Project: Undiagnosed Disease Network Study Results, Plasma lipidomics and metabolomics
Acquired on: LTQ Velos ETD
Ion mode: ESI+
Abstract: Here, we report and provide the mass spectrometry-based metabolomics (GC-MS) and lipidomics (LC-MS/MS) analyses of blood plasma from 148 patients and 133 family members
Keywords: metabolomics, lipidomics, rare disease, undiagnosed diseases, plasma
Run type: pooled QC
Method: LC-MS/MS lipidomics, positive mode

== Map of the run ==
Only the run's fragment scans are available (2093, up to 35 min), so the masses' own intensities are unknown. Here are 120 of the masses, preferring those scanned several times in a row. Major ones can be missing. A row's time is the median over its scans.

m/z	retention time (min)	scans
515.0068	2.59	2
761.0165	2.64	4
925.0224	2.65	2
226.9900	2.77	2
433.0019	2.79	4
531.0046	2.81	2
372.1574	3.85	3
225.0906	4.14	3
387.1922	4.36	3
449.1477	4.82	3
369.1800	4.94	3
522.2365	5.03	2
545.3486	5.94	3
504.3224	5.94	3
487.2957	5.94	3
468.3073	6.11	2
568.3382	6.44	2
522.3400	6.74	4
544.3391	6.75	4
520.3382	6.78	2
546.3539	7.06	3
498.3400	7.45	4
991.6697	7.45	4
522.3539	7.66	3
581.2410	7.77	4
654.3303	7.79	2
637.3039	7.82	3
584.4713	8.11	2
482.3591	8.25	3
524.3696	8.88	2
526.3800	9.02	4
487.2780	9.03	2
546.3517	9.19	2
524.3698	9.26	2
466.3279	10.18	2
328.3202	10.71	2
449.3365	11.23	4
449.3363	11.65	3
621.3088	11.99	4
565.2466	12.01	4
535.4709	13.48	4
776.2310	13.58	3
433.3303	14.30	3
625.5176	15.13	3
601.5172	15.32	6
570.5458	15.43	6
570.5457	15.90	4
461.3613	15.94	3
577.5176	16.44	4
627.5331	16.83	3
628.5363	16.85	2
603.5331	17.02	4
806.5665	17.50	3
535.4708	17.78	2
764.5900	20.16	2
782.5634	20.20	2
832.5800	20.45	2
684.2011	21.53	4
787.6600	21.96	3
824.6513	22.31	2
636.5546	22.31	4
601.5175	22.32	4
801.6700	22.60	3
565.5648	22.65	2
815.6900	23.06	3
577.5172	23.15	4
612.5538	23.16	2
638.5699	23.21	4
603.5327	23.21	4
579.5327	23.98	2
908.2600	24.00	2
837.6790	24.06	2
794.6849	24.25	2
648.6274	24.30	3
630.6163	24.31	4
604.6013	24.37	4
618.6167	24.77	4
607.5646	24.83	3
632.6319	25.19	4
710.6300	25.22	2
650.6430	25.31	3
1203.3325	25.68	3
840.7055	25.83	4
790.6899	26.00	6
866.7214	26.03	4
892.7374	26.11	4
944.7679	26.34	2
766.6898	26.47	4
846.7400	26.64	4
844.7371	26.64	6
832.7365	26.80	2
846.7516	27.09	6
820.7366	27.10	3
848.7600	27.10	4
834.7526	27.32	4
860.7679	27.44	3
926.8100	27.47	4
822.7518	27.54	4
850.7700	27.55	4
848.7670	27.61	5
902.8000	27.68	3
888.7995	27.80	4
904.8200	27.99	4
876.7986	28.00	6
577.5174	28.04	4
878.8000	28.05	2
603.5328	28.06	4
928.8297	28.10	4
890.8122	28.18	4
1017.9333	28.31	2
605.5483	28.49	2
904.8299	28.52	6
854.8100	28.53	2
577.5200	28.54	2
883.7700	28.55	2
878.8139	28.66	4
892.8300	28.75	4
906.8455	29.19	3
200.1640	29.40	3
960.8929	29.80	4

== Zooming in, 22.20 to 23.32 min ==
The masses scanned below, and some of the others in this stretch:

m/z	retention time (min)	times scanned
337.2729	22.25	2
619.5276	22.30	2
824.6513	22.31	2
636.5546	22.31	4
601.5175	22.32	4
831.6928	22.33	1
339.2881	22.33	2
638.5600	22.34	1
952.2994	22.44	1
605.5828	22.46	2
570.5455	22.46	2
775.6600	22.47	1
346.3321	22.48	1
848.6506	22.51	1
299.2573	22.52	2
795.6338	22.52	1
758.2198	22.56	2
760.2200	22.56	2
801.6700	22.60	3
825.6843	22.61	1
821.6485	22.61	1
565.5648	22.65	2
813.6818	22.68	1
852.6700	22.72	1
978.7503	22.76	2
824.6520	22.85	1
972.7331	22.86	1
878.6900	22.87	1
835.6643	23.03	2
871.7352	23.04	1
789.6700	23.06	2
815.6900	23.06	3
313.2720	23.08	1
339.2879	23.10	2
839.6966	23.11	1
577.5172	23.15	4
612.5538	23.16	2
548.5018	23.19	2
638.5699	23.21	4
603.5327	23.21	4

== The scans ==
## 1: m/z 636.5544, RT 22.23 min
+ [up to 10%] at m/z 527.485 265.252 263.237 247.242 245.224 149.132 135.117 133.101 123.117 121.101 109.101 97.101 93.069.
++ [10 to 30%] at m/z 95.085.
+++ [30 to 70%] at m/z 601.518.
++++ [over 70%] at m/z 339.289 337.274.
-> diacylglycerol; DG 18:1_18:2; C39H70O5; [M+NH4]+.
Peaks: 95.085: C7H11+; 97.101: C7H13+; 109.101: C8H13+; 121.101: C9H13+; 135.117: C10H15+; 149.132: C11H17+; 263.237: C18H31O+; 265.252: C18H33O+; 337.274: C21H37O3+; 339.289: C21H39O3+; 601.518: C39H69O4+ (loss of H2O + NH3)

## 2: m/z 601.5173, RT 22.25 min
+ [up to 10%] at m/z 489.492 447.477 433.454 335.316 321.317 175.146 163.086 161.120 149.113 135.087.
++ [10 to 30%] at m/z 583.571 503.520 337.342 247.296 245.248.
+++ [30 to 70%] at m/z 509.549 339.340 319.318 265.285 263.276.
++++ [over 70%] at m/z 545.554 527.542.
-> Appears at about the same time as scan 1, and together they fit one molecule, C39H70O5, as [M+NH4]+ there and [M+H-H2O]+ here. So this ion is probably C39H69O4+.

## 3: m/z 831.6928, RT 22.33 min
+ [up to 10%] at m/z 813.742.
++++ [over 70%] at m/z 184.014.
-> Likely formula C47H95N2O7P ([M+H]+, ion C47H96N2O7P+). A better scan would help confirm this. (p = 0.78)

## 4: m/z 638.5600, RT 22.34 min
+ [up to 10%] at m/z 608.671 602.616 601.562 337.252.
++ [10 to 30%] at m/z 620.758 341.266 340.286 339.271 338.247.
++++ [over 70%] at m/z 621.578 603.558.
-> Likely inorganic or metal-containing ion. (p = 0.80)

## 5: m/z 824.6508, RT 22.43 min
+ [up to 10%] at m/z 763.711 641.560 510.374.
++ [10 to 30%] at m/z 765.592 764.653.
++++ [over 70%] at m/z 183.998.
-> Ion formula C48H91NO7P+; adduct and structure open. A better scan would help confirm this. Much of the strong signal is not assigned to this ion.

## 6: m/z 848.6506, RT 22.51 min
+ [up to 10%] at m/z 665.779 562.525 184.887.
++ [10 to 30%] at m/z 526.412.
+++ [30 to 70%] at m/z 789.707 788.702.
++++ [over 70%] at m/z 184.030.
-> Best ion formula, uncertain: C50H91NO7P+. A better scan would help confirm this. (p = 0.69)

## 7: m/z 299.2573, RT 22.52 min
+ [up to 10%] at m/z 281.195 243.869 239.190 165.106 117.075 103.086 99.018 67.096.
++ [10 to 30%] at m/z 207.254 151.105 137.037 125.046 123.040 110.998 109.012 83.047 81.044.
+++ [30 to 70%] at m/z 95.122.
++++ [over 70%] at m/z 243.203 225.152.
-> Ion formula C18H35O3+; adduct and structure open. A better scan would help confirm this. Much of the strong signal is not assigned to this ion.

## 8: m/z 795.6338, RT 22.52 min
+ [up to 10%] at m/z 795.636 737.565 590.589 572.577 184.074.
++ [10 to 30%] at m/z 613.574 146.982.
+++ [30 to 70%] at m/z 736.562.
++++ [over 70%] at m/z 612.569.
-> Likely formula C44H89N2O6P ([M+Na]+, ion C44H89N2NaO6P+). (p = 0.78).
Peaks: 146.982: C2H5NaO4P+; 736.562: C41H80NNaO6P+ (loss of C3H9N); 795.636: precursor

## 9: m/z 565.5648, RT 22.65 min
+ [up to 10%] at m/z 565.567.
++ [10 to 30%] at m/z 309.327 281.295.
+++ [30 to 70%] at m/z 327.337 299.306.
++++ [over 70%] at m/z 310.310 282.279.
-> [M+H]+ of C36H72N2O2; probably N-[2-(hexadecanoylamino)ethyl]octadecanamide, CCCCCCCCCCCCCCCCCC(=O)NCCNC(=O)CCCCCCCCCCCCCCC or a near isomer. (p = 0.73).
Peaks: 281.295: C18H37N2+; 282.279: C18H36NO+; 299.306: C18H39N2O+; 309.327: C20H41N2+; 310.310: C20H40NO+; 327.337: C20H43N2O+; 565.567: precursor

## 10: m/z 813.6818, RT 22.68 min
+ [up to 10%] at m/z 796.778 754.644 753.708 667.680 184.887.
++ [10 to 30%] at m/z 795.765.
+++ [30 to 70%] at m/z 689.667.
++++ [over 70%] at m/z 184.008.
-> Best ion formula, uncertain: C47H94N2O6P+. A better scan would help confirm this.

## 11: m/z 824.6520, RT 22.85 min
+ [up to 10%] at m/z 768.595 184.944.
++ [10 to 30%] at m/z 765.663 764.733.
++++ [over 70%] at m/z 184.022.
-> Best ion formula, uncertain: C48H91NO7P+. A better scan would help confirm this.

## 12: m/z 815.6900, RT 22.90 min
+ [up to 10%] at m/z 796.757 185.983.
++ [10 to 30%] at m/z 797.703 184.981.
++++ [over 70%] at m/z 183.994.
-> Best ion formula, uncertain: C47H94N2O6P+. The selected precursor is its M+2 isotope peak.

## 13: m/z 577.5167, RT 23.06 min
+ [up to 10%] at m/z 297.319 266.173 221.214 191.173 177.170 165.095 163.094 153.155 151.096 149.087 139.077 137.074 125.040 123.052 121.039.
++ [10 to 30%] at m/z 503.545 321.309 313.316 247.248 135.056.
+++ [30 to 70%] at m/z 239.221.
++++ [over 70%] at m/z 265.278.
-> Ion formula C37H69O4+; adduct and structure open. A better scan would help confirm this. Much of the strong signal is not assigned to this ion.

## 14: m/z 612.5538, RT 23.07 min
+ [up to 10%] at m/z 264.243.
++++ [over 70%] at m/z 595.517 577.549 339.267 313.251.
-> Best ion formula, uncertain: C37H74NO5+. A better scan would help confirm this.

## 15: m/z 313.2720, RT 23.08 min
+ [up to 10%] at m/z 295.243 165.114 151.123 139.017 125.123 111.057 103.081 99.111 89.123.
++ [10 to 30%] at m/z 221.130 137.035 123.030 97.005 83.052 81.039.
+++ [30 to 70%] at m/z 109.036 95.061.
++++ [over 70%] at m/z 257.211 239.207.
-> Mass differences fit C4H8 to 257.211. Fragments with one fitting formula: 95.061 C5H7N2+. Formula: undetermined. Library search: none.

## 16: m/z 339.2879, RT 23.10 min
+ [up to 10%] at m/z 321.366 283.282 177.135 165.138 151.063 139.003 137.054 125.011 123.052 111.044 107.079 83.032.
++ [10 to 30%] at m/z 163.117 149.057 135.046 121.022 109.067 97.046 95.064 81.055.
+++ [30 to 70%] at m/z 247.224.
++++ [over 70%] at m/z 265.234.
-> Ion formula C21H39O3+; adduct and structure open. A better scan would help confirm this. Much of the strong signal is not assigned to this ion.

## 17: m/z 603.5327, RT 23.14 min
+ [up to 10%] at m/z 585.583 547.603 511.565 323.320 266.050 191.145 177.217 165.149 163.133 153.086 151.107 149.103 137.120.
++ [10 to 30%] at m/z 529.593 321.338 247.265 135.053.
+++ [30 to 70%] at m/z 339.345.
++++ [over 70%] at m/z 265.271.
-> Ion formula C39H71O4+; adduct and structure open. A better scan would help confirm this. Much of the strong signal is not assigned to this ion.

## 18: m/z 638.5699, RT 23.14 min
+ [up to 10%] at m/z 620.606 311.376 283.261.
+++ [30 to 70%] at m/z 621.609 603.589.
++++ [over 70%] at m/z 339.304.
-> Likely inorganic or metal-containing ion. (p = 0.80)

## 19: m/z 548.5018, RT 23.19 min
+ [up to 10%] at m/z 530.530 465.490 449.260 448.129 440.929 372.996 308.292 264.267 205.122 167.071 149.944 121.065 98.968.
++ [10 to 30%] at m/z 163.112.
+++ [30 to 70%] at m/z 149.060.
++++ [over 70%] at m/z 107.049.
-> [M+NH4]+ of C35H62O3; probably Irganox 1076, CCCCCCCCCCCCCCCCCCOC(=O)CCc1cc(C(C)(C)C)c(O)c(C(C)(C)C)c1 or a near isomer. (p = 0.80). Likely class: Fatty Acyls.
Peaks: 107.049: C7H7O+; 149.060: C9H9O2+; 163.112: C11H15O+; 167.071: C9H11O3+; 205.122: C13H17O2+

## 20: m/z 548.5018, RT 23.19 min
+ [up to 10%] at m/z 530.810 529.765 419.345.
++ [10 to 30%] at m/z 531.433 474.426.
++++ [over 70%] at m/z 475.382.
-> Ion formula C35H66NO3+; adduct and structure open. A better scan would help confirm this. Much of the strong signal is not assigned to this ion.

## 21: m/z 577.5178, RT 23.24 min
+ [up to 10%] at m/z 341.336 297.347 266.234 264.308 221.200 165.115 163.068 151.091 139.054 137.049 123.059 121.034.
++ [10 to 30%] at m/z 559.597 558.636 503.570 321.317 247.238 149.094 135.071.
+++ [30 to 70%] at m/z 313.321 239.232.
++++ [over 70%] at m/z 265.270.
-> Best ion formula, uncertain: C37H69O4+. Much of the strong signal is not assigned to this ion.

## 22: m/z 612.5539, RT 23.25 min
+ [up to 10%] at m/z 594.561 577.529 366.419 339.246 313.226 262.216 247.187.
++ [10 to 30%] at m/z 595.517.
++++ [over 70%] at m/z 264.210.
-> Ion formula C37H74NO5+; adduct and structure open. A better scan would help confirm this.

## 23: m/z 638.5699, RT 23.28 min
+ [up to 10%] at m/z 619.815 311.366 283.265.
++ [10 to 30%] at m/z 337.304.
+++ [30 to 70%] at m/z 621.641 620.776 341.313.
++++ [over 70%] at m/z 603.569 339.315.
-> Best ion formula, uncertain: C39H76NO5+. Much of the strong signal is not assigned to this ion.

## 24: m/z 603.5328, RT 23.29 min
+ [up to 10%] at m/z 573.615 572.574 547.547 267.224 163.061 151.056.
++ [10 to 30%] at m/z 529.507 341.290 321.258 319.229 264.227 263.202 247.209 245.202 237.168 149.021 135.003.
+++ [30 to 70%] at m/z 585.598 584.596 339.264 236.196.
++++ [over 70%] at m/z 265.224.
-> Ion formula C39H71O4+; adduct and structure open. A better scan would help confirm this. Much of the strong signal is not assigned to this ion.

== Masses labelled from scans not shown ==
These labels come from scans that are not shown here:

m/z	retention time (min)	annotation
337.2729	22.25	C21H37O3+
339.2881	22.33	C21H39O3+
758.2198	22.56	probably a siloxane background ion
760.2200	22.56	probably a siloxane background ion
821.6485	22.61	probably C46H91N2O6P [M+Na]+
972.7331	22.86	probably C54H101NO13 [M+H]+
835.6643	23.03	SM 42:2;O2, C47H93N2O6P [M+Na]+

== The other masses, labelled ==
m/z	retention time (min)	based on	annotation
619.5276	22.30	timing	probably [M+H]+ of the molecule that gives 636.5546 (DG 18:1_18:2)
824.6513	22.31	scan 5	probably C48H91NO7P+ (the spectrum may be mixed)
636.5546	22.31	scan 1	DG 18:1_18:2, C39H70O5 [M+NH4]+
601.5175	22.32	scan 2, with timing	probably [M+H-H2O]+ of the molecule that gives 636.5546 (DG 18:1_18:2)
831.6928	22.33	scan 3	probably C47H95N2O7P [M+H]+
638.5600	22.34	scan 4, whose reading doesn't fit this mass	no label
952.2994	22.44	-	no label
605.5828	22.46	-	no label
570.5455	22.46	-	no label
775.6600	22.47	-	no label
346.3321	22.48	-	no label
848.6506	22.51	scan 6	tentatively C50H91NO7P+
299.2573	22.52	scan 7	probably C18H35O3+ (the spectrum may be mixed)
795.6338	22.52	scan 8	probably C44H89N2O6P [M+Na]+
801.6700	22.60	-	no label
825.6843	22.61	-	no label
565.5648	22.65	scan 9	likely N-[2-(hexadecanoylamino)ethyl]octadecanamide or an isomer, C36H72N2O2 [M+H]+, usually a lab contaminant
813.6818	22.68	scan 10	tentatively C47H94N2O6P+
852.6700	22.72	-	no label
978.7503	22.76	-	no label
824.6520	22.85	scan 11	tentatively C48H91NO7P+
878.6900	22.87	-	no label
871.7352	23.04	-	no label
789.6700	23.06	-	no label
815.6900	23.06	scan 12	perhaps an isotope peak of C47H94N2O6P+
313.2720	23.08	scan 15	no label
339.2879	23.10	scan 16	probably C21H39O3+ (the spectrum may be mixed)
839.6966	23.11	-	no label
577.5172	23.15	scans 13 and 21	probably C37H69O4+ (the spectrum may be mixed)
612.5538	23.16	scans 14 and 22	tentatively C37H74NO5+
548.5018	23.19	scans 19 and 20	likely Irganox 1076 or an isomer, C35H62O3 [M+NH4]+, usually a lab contaminant
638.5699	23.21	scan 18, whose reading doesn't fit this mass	no label
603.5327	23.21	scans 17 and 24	probably C39H71O4+ (the spectrum may be mixed)

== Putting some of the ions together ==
- At 22.31 min, 3 masses probably come from one molecule, DG 18:1_18:2 (C39H70O5): 636.5546 [M+NH4]+, 619.5276 [M+H]+ and 601.5175 [M+H-H2O]+.